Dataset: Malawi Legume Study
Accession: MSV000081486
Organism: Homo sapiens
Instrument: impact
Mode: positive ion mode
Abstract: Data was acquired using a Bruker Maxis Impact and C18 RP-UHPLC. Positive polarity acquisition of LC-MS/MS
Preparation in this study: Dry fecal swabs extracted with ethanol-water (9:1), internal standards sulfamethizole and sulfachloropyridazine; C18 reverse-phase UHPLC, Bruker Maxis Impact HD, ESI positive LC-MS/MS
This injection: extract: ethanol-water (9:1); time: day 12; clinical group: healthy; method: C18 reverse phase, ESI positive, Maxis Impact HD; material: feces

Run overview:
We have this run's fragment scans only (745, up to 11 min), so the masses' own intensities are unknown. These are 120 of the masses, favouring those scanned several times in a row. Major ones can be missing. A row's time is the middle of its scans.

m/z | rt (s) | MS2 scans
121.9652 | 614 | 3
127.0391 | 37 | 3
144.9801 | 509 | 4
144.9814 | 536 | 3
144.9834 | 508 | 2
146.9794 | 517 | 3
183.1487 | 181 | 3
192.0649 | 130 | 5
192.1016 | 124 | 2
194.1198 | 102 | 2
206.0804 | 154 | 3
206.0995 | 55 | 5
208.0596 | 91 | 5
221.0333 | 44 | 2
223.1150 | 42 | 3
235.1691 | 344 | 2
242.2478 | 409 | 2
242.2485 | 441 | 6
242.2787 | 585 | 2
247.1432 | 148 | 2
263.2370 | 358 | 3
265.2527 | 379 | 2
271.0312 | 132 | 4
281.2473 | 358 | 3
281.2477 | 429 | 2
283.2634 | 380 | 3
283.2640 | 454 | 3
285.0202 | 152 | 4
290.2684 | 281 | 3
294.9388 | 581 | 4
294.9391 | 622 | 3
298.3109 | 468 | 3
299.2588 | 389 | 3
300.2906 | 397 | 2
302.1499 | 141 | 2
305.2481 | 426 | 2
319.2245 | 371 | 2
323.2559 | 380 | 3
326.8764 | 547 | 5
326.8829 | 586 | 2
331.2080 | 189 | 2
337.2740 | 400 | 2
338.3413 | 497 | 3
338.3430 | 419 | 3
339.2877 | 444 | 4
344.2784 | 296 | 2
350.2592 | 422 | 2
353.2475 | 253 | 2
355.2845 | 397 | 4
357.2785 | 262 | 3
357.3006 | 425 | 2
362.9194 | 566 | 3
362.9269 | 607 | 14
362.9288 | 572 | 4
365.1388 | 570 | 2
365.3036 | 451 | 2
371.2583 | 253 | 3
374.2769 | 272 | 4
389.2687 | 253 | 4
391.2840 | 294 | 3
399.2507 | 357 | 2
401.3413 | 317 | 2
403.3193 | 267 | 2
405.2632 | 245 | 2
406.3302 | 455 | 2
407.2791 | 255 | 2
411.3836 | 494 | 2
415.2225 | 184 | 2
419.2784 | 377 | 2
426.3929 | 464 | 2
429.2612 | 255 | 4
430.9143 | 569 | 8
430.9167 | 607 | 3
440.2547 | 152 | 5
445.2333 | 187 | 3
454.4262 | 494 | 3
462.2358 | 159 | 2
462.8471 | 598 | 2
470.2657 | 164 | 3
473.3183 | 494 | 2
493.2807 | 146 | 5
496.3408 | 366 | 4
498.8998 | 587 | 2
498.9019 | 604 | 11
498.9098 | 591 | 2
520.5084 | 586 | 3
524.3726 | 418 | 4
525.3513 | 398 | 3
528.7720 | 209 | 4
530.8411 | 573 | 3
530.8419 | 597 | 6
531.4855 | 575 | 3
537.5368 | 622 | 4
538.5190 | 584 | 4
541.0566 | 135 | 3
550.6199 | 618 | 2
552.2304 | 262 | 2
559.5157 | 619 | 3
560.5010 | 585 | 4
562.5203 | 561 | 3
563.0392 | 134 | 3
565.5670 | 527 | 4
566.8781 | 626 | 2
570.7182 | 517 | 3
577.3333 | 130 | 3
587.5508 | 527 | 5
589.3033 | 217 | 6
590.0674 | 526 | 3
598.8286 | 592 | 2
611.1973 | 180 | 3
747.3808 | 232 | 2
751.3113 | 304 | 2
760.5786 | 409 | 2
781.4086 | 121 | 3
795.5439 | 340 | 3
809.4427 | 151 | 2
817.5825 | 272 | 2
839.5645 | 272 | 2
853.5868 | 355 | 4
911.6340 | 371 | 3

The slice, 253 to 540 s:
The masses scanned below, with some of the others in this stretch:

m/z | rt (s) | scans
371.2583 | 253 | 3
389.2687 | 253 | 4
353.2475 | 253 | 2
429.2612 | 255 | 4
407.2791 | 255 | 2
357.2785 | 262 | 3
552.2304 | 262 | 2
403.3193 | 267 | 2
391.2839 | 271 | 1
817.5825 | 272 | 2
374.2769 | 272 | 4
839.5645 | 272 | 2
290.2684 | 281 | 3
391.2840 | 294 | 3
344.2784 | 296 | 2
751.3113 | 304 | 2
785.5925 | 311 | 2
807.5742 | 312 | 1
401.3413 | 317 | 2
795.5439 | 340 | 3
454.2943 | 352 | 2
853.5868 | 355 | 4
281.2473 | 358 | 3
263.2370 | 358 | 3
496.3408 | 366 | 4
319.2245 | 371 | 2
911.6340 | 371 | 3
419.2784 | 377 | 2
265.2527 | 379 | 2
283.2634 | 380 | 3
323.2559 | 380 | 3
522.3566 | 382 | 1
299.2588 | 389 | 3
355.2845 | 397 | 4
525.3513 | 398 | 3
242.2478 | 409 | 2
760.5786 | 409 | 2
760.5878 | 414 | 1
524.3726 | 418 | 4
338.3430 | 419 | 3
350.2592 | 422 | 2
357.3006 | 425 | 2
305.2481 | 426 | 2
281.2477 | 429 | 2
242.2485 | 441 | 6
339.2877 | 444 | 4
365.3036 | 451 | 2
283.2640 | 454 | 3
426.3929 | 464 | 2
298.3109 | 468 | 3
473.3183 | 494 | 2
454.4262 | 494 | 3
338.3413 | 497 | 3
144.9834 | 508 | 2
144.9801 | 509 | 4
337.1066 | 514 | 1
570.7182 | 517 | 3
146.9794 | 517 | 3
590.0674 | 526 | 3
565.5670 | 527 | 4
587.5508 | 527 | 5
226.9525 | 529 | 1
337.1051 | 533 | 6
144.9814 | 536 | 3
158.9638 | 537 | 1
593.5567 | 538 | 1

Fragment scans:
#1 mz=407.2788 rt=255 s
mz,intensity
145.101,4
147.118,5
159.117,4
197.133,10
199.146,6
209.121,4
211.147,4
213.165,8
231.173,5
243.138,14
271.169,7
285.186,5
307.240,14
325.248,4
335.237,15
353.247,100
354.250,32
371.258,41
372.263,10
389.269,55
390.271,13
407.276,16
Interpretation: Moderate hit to 3-alpha-7-beta-12-keto, CC(CCC(=O)O)C1CCC2C3C(O)CC4CC(O)CCC4(C)C3CC(=O)C12C; C24H38O5 as [M+H]+. The formula is firmer than the structure. Ambiguous: 7-Ketodeoxycholic acid (CC(CCC(=O)O)C1CCC2C3C(=O)CC4CC(O)CCC4(C)C3CC(O)C12C) fits too.
Peak assignments: 145.101 = C11H13+ | 159.117 = C12H15+ | 197.133 = C15H17+ | 211.147 = C16H19+ | 213.165 = C16H21+ (loss of C8H18O5) | 231.173 = C16H23O+ (loss of C8H16O4) | 307.240 = C23H31+ | 335.237 = C24H31O+ | 353.247 = C24H33O2+ (loss of 3 H2O) | 371.258 = C24H35O3+ (loss of 2 H2O) | 389.269 = C24H37O4+ (loss of H2O) | 407.276 = C24H39O5+ precursor

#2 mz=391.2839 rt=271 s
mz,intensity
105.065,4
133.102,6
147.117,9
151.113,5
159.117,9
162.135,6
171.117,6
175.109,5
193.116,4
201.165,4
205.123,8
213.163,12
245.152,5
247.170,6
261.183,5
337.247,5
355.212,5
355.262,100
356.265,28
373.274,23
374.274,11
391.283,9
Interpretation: Ion formula C24H39O4+; adduct and structure open. Estimated probability 1.00. Likely class: Steroids and steroid derivatives.
Peak assignments: 133.102 = C10H13+ | 147.117 = C11H15+ | 151.113 = C10H15O+ | 159.117 = C12H15+ | 171.117 = C13H15+ | 201.165 = C15H21+ (loss of C9H18O4) | 205.123 = C13H17O2+ (loss of C11H22O2) | 213.163 = C16H21+ (loss of C8H18O4) | 245.152 = C16H21O2+ (loss of C8H18O2) | 247.170 = C16H23O2+ (loss of C8H16O2) | 261.183 = C17H25O2+ (loss of C7H14O2) | 355.262 = C24H35O2+ (loss of 2 H2O) | 373.274 = C24H37O3+ (loss of H2O) | 391.283 = C24H39O4+ precursor

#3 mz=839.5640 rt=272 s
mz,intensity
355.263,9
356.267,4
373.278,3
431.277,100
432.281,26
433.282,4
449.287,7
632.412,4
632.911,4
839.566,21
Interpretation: Ion formula C48H80NaO10+; adduct and structure open. Estimated probability 1.00. Likely class: Steroids and steroid derivatives.

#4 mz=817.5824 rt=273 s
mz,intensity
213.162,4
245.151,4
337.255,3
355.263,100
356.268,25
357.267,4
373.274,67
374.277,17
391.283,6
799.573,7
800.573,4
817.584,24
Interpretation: Ion formula C48H81O10+; adduct and structure open. Estimated probability 1.00. Likely class: Steroids and steroid derivatives.
Peak assignments: 355.263 = C24H35O2+ | 373.274 = C24H37O3+ | 391.283 = C24H39O4+ | 799.573 = C48H79O9+ (loss of H2O) | 817.584 = C48H81O10+ precursor

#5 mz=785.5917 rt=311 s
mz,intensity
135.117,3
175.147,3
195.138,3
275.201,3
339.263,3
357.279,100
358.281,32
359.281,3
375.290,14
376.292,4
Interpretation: Ion formula C48H81O8+; adduct and structure open. Estimated probability 1.00.
Peak assignments: 357.279 = C24H37O2+ | 375.290 = C24H39O3+

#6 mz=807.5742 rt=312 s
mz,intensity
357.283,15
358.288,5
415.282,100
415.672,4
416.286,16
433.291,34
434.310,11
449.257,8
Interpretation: Ion formula C48H80NaO8+; adduct and structure open. Estimated probability 0.97. Likely class: Steroids and steroid derivatives.
Peak assignments: 449.257 = C25H37O7+

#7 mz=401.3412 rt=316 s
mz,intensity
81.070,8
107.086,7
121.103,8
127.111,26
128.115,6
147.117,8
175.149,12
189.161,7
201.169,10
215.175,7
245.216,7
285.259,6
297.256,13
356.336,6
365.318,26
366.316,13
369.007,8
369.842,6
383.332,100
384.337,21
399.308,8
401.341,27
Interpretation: Ion formula C27H45O2+; adduct and structure open. Estimated probability 1.00. Likely class: Steroids and steroid derivatives.
Peak assignments: 81.070 = C6H9+ | 107.086 = C8H11+ | 127.111 = C8H15O+ | 147.117 = C11H15+ | 175.149 = C13H19+ | 285.259 = C21H33+ (loss of C6H12O2) | 297.256 = C22H33+ (loss of C5H12O2) | 365.318 = C27H41+ (loss of 2 H2O) | 383.332 = C27H43O+ (loss of H2O) | 401.341 = C27H45O2+ precursor

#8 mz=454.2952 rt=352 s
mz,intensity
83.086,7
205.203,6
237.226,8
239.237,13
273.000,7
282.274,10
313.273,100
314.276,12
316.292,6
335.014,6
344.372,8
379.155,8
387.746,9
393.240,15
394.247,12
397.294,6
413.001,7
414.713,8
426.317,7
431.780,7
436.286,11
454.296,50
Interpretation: Level 3: LPE 16:0 | C21H44NO7P | [M+H]+. Branching and the place of the chain on the backbone are not determined.
Peak assignments: 83.086 = C6H11+ | 239.237 = C16H31O+ | 313.273 = C19H37O3+ (loss of C2H8NO4P) | 393.240 = C19H38O6P+ (loss of C2H7NO) | 454.296 = C21H45NO7P+ precursor

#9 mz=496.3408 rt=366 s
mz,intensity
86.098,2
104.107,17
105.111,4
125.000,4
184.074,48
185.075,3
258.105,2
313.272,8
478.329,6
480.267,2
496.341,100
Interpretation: lysophosphatidylcholine; LPC 16:0; C24H50NO7P; [M+H]+.
Peak assignments: 104.107 = C5H14NO+ | 125.000 = C2H6O4P+ | 184.074 = C5H15NO4P+ | 313.272 = C19H37O3+ (loss of C5H14NO4P) | 478.329 = C24H49NO6P+ (loss of H2O) | 496.341 = C24H51NO7P+ precursor

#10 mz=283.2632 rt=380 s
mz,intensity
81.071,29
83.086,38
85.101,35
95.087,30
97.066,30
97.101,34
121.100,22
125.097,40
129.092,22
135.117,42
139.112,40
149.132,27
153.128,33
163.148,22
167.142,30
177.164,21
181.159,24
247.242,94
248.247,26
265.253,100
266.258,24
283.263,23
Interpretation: Ion formula C18H35O2+; adduct and structure open. Estimated probability 1.00.
Peak assignments: 81.071 = C6H9+ | 83.086 = C6H11+ | 85.101 = C6H13+ (loss of C12H22O2) | 95.087 = C7H11+ (loss of C11H24O2) | 97.066 = C6H9O+ (loss of C12H26O) | 97.101 = C7H13+ (loss of C11H22O2) | 121.100 = C9H13+ | 125.097 = C8H13O+ (loss of C10H22O) | 129.092 = C7H13O2+ (loss of C11H22) | 135.117 = C10H15+ | 139.112 = C9H15O+ (loss of C9H20O) | 149.132 = C11H17+ | 153.128 = C10H17O+ (loss of C8H18O) | 167.142 = C11H19O+ (loss of C7H16O) | 181.159 = C12H21O+ (loss of C6H14O) | 247.242 = C18H31+ (loss of 2 H2O) | 265.253 = C18H33O+ (loss of H2O) | 283.263 = C18H35O2+ precursor

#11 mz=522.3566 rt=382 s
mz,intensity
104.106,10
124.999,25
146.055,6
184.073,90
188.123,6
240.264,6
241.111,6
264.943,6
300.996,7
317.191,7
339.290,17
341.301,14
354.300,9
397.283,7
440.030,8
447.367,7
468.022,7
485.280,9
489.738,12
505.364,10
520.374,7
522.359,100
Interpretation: LPC 18:1, C26H52NO7P, [M+H]+; lysophosphatidylcholine by its class-specific fragments.
Peak assignments: 104.106 = C5H14NO+ | 124.999 = C2H6O4P+ | 184.073 = C5H15NO4P+ | 339.290 = C21H39O3+ (loss of C5H14NO4P) | 354.300 = C21H40NO3+ (loss of C5H13O4P) | 522.359 = C26H53NO7P+ precursor

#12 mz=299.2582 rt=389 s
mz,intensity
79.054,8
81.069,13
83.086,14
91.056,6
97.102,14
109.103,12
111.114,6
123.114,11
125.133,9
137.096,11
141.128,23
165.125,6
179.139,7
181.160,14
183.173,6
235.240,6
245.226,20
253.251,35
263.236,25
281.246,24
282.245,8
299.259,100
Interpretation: Ion formula C18H35O3+; adduct and structure open. Estimated probability 1.00.
Peak assignments: 79.054 = C6H7+ | 83.086 = C6H11+ | 97.102 = C7H13+ | 125.133 = C9H17+ (loss of C9H18O3) | 137.096 = C9H13O+ | 141.128 = C9H17O+ (loss of C9H18O2) | 181.160 = C12H21O+ (loss of C6H14O2) | 183.173 = C12H23O+ (loss of C6H12O2) | 245.226 = C18H29+ (loss of 3 H2O) | 253.251 = C17H33O+ (loss of CH2O2) | 263.236 = C18H31O+ (loss of 2 H2O) | 281.246 = C18H33O2+ (loss of H2O) | 299.259 = C18H35O3+ precursor

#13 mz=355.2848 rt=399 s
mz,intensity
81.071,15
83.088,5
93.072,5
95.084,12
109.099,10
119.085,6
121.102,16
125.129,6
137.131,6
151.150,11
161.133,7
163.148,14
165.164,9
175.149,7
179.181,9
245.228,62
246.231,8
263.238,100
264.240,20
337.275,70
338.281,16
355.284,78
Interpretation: Tentative: MG 18:2 (C21H38O4, [M+H]+). Double-bond position and branching are not determined. Compound class: monoacylglycerol.
Peak assignments: 81.071 = C6H9+ | 95.084 = C7H11+ | 119.085 = C9H11+ | 121.102 = C9H13+ | 161.133 = C12H17+ | 163.148 = C12H19+ (loss of C9H20O4) | 165.164 = C12H21+ (loss of C9H18O4) | 175.149 = C13H19+ | 179.181 = C13H23+ (loss of C8H16O4) | 245.228 = C18H29+ | 263.238 = C18H31O+ (loss of C3H8O3) | 337.275 = C21H37O3+ (loss of H2O) | 355.284 = C21H39O4+ precursor

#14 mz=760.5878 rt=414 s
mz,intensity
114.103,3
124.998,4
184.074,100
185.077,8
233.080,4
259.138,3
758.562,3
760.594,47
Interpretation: Fragments are those of a phosphatidylcholine. Mass fits PC 34:1, C42H82NO8P, as [M+H]+. Sum composition; the individual chains are not resolved.

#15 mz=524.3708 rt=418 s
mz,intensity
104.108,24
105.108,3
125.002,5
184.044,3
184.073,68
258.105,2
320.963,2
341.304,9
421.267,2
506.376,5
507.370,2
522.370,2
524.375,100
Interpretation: [M+H]+ of LPC 18:0, C26H54NO7P (rule-based lipid annotation).
Peak assignments: 104.108 = C5H14NO+ | 184.073 = C5H15NO4P+ | 341.304 = C21H41O3+ (loss of C5H14NO4P) | 524.375 = C26H55NO7P+ precursor

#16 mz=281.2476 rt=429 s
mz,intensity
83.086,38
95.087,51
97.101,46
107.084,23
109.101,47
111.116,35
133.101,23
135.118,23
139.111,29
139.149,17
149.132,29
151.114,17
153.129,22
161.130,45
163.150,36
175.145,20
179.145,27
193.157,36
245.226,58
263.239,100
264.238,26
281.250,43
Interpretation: Ion C18H33O2+, likely [M+H]+ of C18H32O2; structure open. Estimated probability 0.96. Likely class: Fatty Acyls.
Peak assignments: 83.086 = C6H11+ (loss of C12H22O2) | 95.087 = C7H11+ (loss of C11H22O2) | 97.101 = C7H13+ (loss of C11H20O2) | 109.101 = C8H13+ (loss of C10H20O2) | 111.116 = C8H15+ (loss of C10H18O2) | 133.101 = C10H13+ | 135.118 = C10H15+ (loss of C8H18O2) | 139.111 = C9H15O+ (loss of C9H18O) | 139.149 = C10H19+ (loss of C8H14O2) | 149.132 = C11H17+ (loss of C7H16O2) | 245.226 = C18H29+ (loss of 2 H2O) | 263.239 = C18H31O+ (loss of H2O) | 281.250 = C18H33O2+ precursor

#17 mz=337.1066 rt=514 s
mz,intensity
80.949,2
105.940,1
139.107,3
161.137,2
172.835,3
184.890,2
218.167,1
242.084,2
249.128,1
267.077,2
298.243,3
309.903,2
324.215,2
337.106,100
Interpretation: Ion formula probably C18H18NaO5+. A better scan would help confirm this.

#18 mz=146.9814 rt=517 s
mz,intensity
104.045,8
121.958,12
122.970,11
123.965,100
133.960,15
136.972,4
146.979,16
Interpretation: Reads as inorganic or metal-containing ion. Estimated probability 0.80.

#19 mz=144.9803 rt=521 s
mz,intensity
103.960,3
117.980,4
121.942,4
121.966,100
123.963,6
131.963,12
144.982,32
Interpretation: Reads as inorganic or metal-containing ion. Estimated probability 0.80.

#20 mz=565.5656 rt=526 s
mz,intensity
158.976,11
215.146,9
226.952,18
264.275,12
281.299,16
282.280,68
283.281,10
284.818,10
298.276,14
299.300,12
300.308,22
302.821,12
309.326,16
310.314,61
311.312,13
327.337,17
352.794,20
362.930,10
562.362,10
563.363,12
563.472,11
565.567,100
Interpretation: Ion formula probably C36H73N2O2+.

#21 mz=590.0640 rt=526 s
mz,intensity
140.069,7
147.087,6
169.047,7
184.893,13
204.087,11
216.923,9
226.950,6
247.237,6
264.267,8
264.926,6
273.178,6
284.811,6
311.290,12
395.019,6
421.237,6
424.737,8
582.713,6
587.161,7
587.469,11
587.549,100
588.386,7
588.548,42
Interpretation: Reads as inorganic or metal-containing ion. A better scan would help confirm this. Estimated probability 0.78.

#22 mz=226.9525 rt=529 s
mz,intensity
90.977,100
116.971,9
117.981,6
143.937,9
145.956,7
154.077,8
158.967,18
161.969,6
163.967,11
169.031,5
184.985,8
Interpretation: Reads as salt cluster ion. Estimated probability 0.80.

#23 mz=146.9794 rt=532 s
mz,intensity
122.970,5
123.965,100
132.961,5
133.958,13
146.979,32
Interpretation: Reads as inorganic or metal-containing ion. Estimated probability 0.80.

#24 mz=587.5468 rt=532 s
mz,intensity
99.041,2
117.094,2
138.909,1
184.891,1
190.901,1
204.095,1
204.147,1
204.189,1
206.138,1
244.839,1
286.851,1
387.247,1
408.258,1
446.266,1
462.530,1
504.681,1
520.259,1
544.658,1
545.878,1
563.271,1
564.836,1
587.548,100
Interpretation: Ion formula probably C36H72N2NaO2+. This ion alone may not settle the call.

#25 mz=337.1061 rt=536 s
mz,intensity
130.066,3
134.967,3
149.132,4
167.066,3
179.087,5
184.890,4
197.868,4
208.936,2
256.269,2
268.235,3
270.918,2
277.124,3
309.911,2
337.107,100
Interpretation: Ion formula probably C18H18NaO5+. A better scan would help confirm this.

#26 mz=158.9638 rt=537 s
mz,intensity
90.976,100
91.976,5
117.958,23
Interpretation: Reads as salt cluster ion. A better scan would help confirm this. Estimated probability 0.89.

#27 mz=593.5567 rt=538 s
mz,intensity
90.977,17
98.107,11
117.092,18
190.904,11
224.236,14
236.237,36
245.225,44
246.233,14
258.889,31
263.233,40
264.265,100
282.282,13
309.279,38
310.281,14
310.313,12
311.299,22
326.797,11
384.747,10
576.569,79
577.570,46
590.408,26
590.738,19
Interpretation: Formula: undetermined. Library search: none.

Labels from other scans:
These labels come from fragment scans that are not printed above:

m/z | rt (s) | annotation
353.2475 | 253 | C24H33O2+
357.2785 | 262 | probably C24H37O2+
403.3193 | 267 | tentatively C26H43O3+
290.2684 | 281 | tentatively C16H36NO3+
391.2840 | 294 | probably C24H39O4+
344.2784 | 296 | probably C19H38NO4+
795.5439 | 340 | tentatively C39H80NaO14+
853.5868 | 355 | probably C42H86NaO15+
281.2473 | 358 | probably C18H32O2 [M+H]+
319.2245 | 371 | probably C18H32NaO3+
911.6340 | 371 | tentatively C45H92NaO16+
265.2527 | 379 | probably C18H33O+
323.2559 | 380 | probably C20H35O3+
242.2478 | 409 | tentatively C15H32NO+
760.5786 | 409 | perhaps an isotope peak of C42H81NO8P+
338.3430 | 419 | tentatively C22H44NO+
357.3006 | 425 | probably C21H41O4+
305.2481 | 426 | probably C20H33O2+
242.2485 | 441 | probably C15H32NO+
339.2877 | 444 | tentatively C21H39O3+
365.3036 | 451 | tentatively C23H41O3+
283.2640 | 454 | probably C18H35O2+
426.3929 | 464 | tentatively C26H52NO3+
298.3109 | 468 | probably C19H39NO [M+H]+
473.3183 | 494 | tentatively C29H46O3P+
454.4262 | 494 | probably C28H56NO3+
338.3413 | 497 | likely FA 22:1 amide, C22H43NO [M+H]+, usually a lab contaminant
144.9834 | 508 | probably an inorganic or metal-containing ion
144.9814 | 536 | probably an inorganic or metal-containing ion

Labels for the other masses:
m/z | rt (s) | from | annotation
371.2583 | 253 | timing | probably [M+H-2H2O]+ of the molecule that gives 407.2791 (tentatively 3-alpha-7-beta-12-keto or an isomer)
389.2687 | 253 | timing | probably [M+H-H2O]+ of the molecule that gives 407.2791 (tentatively 3-alpha-7-beta-12-keto or an isomer)
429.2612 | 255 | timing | probably [M+Na]+ of the molecule that gives 407.2791 (tentatively 3-alpha-7-beta-12-keto or an isomer)
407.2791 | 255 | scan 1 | tentatively 3-alpha-7-beta-12-keto or an isomer, C24H38O5 [M+H]+
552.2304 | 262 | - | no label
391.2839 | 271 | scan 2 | C24H39O4+
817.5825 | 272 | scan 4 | C48H81O10+
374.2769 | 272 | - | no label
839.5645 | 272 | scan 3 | C48H80NaO10+
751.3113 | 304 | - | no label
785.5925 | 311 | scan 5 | C48H81O8+
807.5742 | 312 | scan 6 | C48H80NaO8+
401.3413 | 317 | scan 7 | C27H45O2+
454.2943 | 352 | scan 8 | LPE 16:0, C21H44NO7P [M+H]+
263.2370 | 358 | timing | probably [M+H-H2O]+ of the molecule that gives 281.2473 (C18H32O2)
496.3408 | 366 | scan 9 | LPC 16:0, C24H50NO7P [M+H]+
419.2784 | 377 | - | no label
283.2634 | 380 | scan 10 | C18H35O2+
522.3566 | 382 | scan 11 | LPC 18:1, C26H52NO7P [M+H]+
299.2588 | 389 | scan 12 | C18H35O3+
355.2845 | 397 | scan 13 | tentatively MG 18:2 or an isomer, C21H38O4 [M+H]+
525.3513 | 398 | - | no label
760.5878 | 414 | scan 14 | PC 34:1, C42H82NO8P [M+H]+
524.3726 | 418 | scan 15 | LPC 18:0, C26H54NO7P [M+H]+
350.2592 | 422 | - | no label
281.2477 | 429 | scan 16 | probably C18H32O2 [M+H]+
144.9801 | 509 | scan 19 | probably an inorganic or metal-containing ion
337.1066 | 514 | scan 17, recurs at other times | tentatively C18H18NaO5+ (perhaps background, or a peak's tail)
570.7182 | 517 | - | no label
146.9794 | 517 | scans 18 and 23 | probably an inorganic or metal-containing ion
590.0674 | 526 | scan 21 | probably an inorganic or metal-containing ion
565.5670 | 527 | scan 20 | tentatively C36H73N2O2+
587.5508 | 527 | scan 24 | tentatively C36H72N2NaO2+
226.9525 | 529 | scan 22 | probably a salt cluster ion
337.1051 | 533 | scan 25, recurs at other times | tentatively C18H18NaO5+ (perhaps background, or a peak's tail)
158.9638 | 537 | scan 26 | probably a salt cluster ion
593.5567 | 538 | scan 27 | no label

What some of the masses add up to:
- At 255 s, 4 masses probably come from one molecule, tentatively 3-alpha-7-beta-12-keto or an isomer (C24H38O5): 407.2791 [M+H]+, 429.2612 [M+Na]+, 389.2687 [M+H-H2O]+ and 371.2583 [M+H-2H2O]+.
- At 358 s, 2 masses probably come from one molecule, C18H32O2: 281.2473 [M+H]+ and 263.2370 [M+H-H2O]+.